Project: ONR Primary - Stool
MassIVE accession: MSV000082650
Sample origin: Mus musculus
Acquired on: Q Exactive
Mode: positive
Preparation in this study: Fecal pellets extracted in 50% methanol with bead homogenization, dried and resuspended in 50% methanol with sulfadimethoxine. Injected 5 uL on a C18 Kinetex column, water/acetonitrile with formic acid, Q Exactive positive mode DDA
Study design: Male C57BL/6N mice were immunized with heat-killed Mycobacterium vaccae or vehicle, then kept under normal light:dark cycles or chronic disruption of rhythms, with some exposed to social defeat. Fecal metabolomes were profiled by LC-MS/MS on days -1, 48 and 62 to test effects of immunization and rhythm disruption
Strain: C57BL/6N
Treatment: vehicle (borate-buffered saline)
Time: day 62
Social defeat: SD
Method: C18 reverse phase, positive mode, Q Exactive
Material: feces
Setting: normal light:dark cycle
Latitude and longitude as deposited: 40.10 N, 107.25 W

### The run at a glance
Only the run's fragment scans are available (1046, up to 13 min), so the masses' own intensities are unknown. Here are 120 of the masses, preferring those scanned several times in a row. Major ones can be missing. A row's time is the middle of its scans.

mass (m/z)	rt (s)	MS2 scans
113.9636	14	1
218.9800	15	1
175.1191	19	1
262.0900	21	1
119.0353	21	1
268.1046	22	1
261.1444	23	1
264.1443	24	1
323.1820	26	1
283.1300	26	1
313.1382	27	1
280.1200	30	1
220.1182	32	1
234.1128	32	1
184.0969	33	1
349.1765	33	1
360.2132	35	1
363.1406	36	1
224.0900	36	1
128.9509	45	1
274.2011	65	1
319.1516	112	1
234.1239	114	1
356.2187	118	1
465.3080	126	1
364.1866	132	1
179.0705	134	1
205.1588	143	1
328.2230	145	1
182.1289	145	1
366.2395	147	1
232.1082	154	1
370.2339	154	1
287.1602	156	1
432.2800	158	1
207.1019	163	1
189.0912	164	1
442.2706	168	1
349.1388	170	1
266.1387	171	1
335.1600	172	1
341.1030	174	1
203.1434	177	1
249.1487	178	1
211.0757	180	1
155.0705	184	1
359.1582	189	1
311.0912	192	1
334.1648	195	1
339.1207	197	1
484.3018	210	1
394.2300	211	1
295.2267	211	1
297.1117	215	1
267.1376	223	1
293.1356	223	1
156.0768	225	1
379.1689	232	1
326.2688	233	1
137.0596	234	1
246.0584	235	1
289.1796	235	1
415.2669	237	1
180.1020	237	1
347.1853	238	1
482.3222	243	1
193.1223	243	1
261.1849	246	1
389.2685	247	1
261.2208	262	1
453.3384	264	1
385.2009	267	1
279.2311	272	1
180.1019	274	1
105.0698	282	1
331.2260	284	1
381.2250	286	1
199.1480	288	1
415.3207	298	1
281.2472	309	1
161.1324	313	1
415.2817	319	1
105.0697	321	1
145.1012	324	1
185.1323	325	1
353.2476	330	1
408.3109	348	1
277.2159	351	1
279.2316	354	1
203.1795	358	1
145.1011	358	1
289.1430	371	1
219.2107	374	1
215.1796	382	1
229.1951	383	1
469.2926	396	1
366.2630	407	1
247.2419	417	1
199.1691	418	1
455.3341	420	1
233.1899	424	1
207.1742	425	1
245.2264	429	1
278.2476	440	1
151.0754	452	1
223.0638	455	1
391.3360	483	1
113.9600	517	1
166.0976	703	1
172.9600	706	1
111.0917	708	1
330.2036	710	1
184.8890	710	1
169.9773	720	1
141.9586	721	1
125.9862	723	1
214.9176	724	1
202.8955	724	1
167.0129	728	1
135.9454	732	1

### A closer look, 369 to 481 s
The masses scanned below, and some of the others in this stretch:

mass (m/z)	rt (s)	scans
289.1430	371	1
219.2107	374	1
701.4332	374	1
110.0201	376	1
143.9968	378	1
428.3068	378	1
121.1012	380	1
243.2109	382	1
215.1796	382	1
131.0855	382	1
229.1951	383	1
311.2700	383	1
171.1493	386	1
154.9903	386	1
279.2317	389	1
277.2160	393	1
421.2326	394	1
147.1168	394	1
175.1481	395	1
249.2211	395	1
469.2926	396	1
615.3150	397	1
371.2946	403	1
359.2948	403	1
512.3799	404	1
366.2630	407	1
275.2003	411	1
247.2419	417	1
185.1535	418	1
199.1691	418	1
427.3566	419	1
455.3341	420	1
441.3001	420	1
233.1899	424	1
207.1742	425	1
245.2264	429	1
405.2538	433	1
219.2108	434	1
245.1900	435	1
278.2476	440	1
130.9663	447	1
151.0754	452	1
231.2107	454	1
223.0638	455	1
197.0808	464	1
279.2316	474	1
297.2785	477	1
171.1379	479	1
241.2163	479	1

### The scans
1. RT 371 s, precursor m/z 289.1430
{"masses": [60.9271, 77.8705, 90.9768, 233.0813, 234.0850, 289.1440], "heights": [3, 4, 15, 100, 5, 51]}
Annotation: Ion formula C17H21O4+; adduct and structure open. A better scan would help confirm this. (p = 0.93).
Peak formulas, by exact mass: 233.0813: C13H13O4+ (loss of C4H8); 289.1440: C17H21O4+ precursor
Ranked candidates for C17H20O4 [M+H]+: 2,6-dimethoxy-5-methyl-3-(3-methylbut-2-enyl)chromen-4-one, COc1ccc2oc(OC)c(CC=C(C)C)c(=O)c2c1C (0.09); CCCc1cc(=O)oc2cc(O)c3c(c12)OC(C)(C)CC3 (0.06); CCc1cc(=O)oc2c3c(cc(OC)c12)OC(C)(C)CC3 (0.06); something else (0.79)

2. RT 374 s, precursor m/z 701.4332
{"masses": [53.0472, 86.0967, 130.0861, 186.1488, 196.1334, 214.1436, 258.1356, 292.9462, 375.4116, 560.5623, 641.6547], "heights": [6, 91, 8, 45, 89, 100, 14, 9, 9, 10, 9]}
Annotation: Likely formula C34H57N3O11 ([M+NH4]+, ion C34H61N4O11+). (p = 0.92). Class: Peptidomimetics.
Peak formulas, by exact mass: 86.0967: C5H12N+; 130.0861: C6H12NO2+; 186.1488: C10H20NO2+; 196.1334: C11H18NO2+; 214.1436: C11H20NO3+; 258.1356: C15H18N2O2+•
Ranked candidates for C34H57N3O11 [M+NH4]+: CCC(C(=O)O)C1C(=O)OC(C(C)C)C(=O)N(C)C(C(C)C)C(=O)OC(C(C)C)C(=O)N(C)C(C(C)C)C(=O)OC(C(C)C)C(=O)N1C (in silico) (0.06); CC(C)C1OC(=O)C(C(C)C)N(C)C(=O)C(C(C)C)OC(=O)C(C(C)CC(=O)O)N(C)C(=O)C(C(C)C)OC(=O)C(C(C)C)N(C)C1=O (in silico) (0.04); CCC(C(=O)O)C1OC(=O)C(C(C)C)N(C)C(=O)C(C(C)C)OC(=O)C(C(C)C)N(C)C(=O)C(C(C)C)OC(=O)C(C(C)C)N(C)C1=O (in silico) (0.03); something else (0.87)

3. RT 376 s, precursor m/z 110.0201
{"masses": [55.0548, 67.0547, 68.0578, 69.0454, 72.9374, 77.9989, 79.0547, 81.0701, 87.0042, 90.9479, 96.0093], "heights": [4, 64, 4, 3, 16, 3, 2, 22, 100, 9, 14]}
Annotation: Unassigned.

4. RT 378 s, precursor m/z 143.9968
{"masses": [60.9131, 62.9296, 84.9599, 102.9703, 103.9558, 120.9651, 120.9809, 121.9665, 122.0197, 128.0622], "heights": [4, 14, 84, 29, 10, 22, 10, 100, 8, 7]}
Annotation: Reads as inorganic or metal-containing ion. (p = 0.80)

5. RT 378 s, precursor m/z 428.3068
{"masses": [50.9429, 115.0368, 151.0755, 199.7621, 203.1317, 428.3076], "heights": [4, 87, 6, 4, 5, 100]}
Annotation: Ion formula probably C22H44NaO6+. What was isolated is the M+1 isotope of that ion. (p = 0.51)

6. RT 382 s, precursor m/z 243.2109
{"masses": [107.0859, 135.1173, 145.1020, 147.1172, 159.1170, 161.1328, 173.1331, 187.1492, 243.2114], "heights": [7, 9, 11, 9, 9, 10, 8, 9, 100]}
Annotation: Ion formula C18H27+; adduct and structure open. A better scan would help confirm this. (p = 0.97).
Peak formulas, by exact mass: 107.0859: C8H11+; 135.1173: C10H15+; 145.1020: C11H13+ (loss of C7H14); 147.1172: C11H15+ (loss of C7H12); 159.1170: C12H15+ (loss of C6H12); 161.1328: C12H17+ (loss of C6H10); 173.1331: C13H17+ (loss of C5H10); 187.1492: C14H19+ (loss of C4H8); 243.2114: C18H27+ precursor

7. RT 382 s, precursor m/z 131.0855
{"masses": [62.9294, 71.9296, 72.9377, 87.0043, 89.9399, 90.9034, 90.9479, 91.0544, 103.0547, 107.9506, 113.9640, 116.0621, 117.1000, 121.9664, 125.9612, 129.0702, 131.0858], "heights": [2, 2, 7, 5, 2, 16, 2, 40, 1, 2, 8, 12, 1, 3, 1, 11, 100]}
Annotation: Ion formula probably C10H11+. (p = 0.70).
Peak formulas, by exact mass: 91.0544: C7H7+ (loss of C3H4); 116.0621: C9H8+•; 131.0858: C10H11+ precursor

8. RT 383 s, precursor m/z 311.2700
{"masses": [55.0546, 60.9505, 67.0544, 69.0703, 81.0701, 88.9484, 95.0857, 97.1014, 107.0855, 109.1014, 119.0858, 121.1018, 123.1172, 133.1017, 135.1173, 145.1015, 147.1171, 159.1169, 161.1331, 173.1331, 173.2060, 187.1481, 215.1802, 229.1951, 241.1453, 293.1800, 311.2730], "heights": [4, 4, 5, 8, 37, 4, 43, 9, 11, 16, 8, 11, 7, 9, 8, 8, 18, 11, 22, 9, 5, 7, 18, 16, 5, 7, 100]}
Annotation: Formula candidates: C18H35N2O2+ 0.23. By mass alone: 161.1331 C12H17+, 147.1171 C11H15+, 135.1173 C10H15+, 133.1017 C10H13+, 123.1172 C9H15+, 121.1018 C9H13+, 119.0858 C9H11+, 109.1014 C8H13+, 107.0855 C8H11+, 97.1014 C7H13+, 95.0857 C7H11+, 81.0701 C6H9+, 69.0703 C5H9+, 67.0544 C5H7+, 55.0546 C4H7+.

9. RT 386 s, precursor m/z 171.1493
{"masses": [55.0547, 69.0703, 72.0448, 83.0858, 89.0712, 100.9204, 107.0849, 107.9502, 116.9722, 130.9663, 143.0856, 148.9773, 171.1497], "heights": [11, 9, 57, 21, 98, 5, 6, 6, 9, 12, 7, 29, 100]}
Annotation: Likely formula C9H18N2O ([M+H]+, ion C9H19N2O+). (p = 0.87).
Peak formulas, by exact mass: 55.0547: C4H7+; 69.0703: C5H9+; 72.0448: C3H6NO+ (loss of C6H13N); 83.0858: C6H11+ (loss of C3H8N2O); 89.0712: C3H9N2O+ (loss of C6H10); 107.0849: C8H11+; 171.1497: C9H19N2O+ precursor
Ranked candidates for C9H18N2O [M+H]+: 3-Cyclohexyl-1,1-dimethylurea, CN(C)C(=O)NC1CCCCC1 (0.28); something else (0.72)

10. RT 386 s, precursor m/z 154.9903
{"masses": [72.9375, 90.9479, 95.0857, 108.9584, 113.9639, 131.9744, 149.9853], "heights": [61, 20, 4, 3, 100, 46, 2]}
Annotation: Reads as inorganic or metal-containing ion. (p = 0.80)

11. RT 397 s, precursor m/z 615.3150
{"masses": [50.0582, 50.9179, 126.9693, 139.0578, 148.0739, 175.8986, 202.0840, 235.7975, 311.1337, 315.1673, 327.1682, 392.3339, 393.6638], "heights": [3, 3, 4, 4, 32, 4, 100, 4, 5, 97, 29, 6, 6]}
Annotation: Likely formula C33H44N4O6 ([M+Na]+, ion C33H44N4NaO6+). (p = 0.96). Class: Tetrapyrroles and derivatives.
Peak formulas, by exact mass: 148.0739: C7H11NNaO+; 202.0840: C10H13NNaO2+; 311.1337: C11H20N4NaO5+; 327.1682: C17H24N2NaO3+
Ranked candidates for C33H44N4O6 [M+Na]+: C=CC1=C(C)C(Cc2[nH]c(CC3=C(CCC(=O)O)C(C)C(=CC4NC(=O)C(C)C4CC)N3)c(CCC(=O)O)c2C)NC1=O (0.14); something else (0.86)

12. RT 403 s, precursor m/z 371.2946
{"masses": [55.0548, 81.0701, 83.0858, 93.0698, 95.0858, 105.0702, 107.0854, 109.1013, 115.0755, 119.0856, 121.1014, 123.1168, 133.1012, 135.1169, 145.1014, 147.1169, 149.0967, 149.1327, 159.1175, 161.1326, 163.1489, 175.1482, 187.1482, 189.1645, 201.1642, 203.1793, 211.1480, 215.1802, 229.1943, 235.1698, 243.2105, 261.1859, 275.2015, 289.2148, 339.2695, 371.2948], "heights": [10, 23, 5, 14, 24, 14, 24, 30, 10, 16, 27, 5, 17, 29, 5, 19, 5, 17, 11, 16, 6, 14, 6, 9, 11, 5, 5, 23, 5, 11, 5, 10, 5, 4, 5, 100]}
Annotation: Ion formula C25H39O2+; adduct and structure open. (p = 1.00). Class: Steroids and steroid derivatives.
Peak formulas, by exact mass: 55.0548: C4H7+; 81.0701: C6H9+; 83.0858: C6H11+; 93.0698: C7H9+; 95.0858: C7H11+; 105.0702: C8H9+; 107.0854: C8H11+; 109.1013: C8H13+; 115.0755: C6H11O2+; 119.0856: C9H11+; 121.1014: C9H13+; 123.1168: C9H15+; 133.1012: C10H13+; 135.1169: C10H15+; 145.1014: C11H13+; 147.1169: C11H15+; 149.0967: C10H13O+; 149.1327: C11H17+; 159.1175: C12H15+; 161.1326: C12H17+; 163.1489: C12H19+; 175.1482: C13H19+; 187.1482: C14H19+; 189.1645: C14H21+; 201.1642: C15H21+; 203.1793: C15H23+; 211.1480: C16H19+; 215.1802: C16H23+; 235.1698: C15H23O2+; 243.2105: C18H27+; 261.1859: C17H25O2+; 275.2015: C18H27O2+ (loss of C7H12); 339.2695: C24H35O+ (loss of CH4O); 371.2948: C25H39O2+ precursor

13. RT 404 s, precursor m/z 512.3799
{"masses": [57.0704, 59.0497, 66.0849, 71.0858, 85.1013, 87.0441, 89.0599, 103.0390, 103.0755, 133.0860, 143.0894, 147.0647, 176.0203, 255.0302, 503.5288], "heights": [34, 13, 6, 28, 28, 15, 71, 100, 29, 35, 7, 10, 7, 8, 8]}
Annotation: Likely formula C25H50O9 ([M+NH4]+, ion C25H54NO9+). (p = 0.98). Class: Carboxylic acids and derivatives.
Peak formulas, by exact mass: 57.0704: C4H9+; 59.0497: C3H7O+; 71.0858: C5H11+; 85.1013: C6H13+; 87.0441: C4H7O2+; 89.0599: C4H9O2+; 103.0390: C4H7O3+; 103.0755: C5H11O2+; 133.0860: C6H13O3+; 147.0647: C6H11O4+
Ranked candidates for C25H50O9 [M+NH4]+: CCCCCCCCCCCOCCOCCOCCOCCOCCOCCOCC(=O)O (0.46); CCCCCCCCCCOCCOCCOCCOCCOCCOCCOCC(=O)OC (0.03); something else (0.51)

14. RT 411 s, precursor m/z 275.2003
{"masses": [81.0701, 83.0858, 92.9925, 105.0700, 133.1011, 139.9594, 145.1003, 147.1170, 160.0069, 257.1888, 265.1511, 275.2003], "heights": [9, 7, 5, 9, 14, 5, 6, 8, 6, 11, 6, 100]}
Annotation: Likely formula C18H26O2 ([M+H]+, ion C18H27O2+). (p = 0.70).
Peak formulas, by exact mass: 81.0701: C6H9+; 83.0858: C6H11+; 105.0700: C8H9+; 133.1011: C10H13+; 147.1170: C11H15+; 275.2003: C18H27O2+ precursor
Ranked candidates for C18H26O2 [M+H]+: Nandrolone, CC12CCC3C4CCC(=O)C=C4CCC3C1CCC2O (0.47); something else (0.53)

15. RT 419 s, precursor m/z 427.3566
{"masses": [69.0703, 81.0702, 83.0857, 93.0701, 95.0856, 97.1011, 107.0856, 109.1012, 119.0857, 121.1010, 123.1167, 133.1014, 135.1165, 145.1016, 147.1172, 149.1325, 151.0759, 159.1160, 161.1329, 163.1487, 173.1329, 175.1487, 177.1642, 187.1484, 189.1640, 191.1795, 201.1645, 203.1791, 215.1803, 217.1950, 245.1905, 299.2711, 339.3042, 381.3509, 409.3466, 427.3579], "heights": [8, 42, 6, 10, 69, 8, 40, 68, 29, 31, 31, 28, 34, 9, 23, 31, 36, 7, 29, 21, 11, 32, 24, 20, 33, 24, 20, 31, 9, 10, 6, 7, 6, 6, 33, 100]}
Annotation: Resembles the [M+H-2H2O]+ spectrum of Protopanaxadiol (CC(C)=CCCC(C)(O)C1CCC2(C)C1C(O)CC1C3(C)CCC(O)C(C)(C)C3CCC12C, m/z 425.3778); the precursor differs by +O -CH2. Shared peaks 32, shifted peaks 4. That gives C29H47O2+. The formula is firmer than the structure.
Peak formulas, by exact mass: 69.0703: C5H9+; 81.0702: C6H9+; 83.0857: C6H11+; 93.0701: C7H9+; 95.0856: C7H11+; 97.1011: C7H13+; 107.0856: C8H11+; 109.1012: C8H13+; 119.0857: C9H11+; 121.1010: C9H13+; 123.1167: C9H15+; 133.1014: C10H13+; 135.1165: C10H15+; 145.1016: C11H13+; 147.1172: C11H15+; 149.1325: C11H17+; 161.1329: C12H17+; 163.1487: C12H19+; 173.1329: C13H17+; 175.1487: C13H19+; 177.1642: C13H21+; 187.1484: C14H19+; 189.1640: C14H21+; 191.1795: C14H23+; 201.1645: C15H21+; 203.1791: C15H23+; 215.1803: C16H23+; 217.1950: C16H25+; 245.1905: C17H25O+; 409.3466: C29H45O+ (loss of H2O); 427.3579: C29H47O2+ precursor

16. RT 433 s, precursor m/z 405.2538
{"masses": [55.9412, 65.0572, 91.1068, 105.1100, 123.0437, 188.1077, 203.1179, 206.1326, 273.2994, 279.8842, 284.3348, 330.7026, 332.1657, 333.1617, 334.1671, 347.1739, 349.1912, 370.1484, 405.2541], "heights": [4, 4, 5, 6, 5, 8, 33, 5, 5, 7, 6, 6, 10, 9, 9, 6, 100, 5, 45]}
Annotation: Ion formula C26H33N2O2+; adduct and structure open. (p = 0.93).
Peak formulas, by exact mass: 123.0437: C7H7O2+; 188.1077: C12H14NO+; 203.1179: C12H15N2O+; 332.1657: C22H22NO2+ (loss of C4H11N); 349.1912: C22H25N2O2+ (loss of C4H8); 405.2541: C26H33N2O2+ precursor

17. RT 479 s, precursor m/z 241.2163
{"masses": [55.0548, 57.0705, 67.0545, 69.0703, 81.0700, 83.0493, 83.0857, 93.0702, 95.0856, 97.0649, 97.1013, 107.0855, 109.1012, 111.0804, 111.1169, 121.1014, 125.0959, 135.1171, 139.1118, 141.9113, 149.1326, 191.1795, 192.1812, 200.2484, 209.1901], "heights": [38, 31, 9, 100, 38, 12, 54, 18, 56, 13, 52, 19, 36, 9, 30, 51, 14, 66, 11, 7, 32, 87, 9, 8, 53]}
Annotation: Likely formula C15H28O2 ([M+H]+, ion C15H29O2+). (p = 0.76). Class: Fatty Acyls.
Peak formulas, by exact mass: 55.0548: C4H7+; 57.0705: C4H9+; 67.0545: C5H7+; 69.0703: C5H9+; 81.0700: C6H9+; 83.0493: C5H7O+; 83.0857: C6H11+; 93.0702: C7H9+; 95.0856: C7H11+; 97.0649: C6H9O+; 97.1013: C7H13+; 107.0855: C8H11+; 109.1012: C8H13+; 111.0804: C7H11O+; 111.1169: C8H15+; 121.1014: C9H13+; 125.0959: C8H13O+; 139.1118: C9H15O+; 191.1795: C14H23+; 209.1901: C14H25O+ (loss of CH4O)

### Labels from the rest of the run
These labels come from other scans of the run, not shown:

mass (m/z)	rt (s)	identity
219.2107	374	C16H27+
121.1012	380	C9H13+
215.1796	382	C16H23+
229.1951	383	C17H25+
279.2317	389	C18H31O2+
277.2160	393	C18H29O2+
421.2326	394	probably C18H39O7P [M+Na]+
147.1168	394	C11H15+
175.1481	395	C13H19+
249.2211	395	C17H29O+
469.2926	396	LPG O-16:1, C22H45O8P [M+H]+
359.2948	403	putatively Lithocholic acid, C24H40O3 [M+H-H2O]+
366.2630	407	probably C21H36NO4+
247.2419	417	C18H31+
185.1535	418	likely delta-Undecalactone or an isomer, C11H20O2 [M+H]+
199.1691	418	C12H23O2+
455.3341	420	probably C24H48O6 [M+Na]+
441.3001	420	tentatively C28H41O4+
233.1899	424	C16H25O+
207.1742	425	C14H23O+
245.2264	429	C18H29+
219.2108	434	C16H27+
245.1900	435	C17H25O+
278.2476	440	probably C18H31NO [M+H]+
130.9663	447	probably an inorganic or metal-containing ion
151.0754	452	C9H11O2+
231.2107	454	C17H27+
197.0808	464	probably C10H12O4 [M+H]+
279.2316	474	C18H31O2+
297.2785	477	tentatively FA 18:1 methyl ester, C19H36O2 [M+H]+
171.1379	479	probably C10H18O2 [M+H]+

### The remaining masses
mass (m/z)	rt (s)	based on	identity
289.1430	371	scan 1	probably C17H21O4+
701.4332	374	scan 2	probably C34H57N3O11 [M+NH4]+
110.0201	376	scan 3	no label
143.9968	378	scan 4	probably an inorganic or metal-containing ion
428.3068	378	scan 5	perhaps an isotope peak of C22H44NaO6+
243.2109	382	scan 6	probably C18H27+
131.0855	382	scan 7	tentatively C10H11+
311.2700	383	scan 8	no label
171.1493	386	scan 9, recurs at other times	probably C9H18N2O [M+H]+ (perhaps background, or a peak's tail)
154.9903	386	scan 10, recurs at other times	probably an inorganic or metal-containing ion (perhaps background, or a peak's tail)
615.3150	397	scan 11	probably C33H44N4O6 [M+Na]+
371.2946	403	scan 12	C25H39O2+
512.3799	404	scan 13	probably C25H50O9 [M+NH4]+
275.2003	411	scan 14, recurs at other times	probably C18H26O2 [M+H]+ (perhaps background, or a peak's tail)
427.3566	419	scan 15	C29H47O2+
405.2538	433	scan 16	C26H33N2O2+
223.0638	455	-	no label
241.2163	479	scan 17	probably C15H28O2 [M+H]+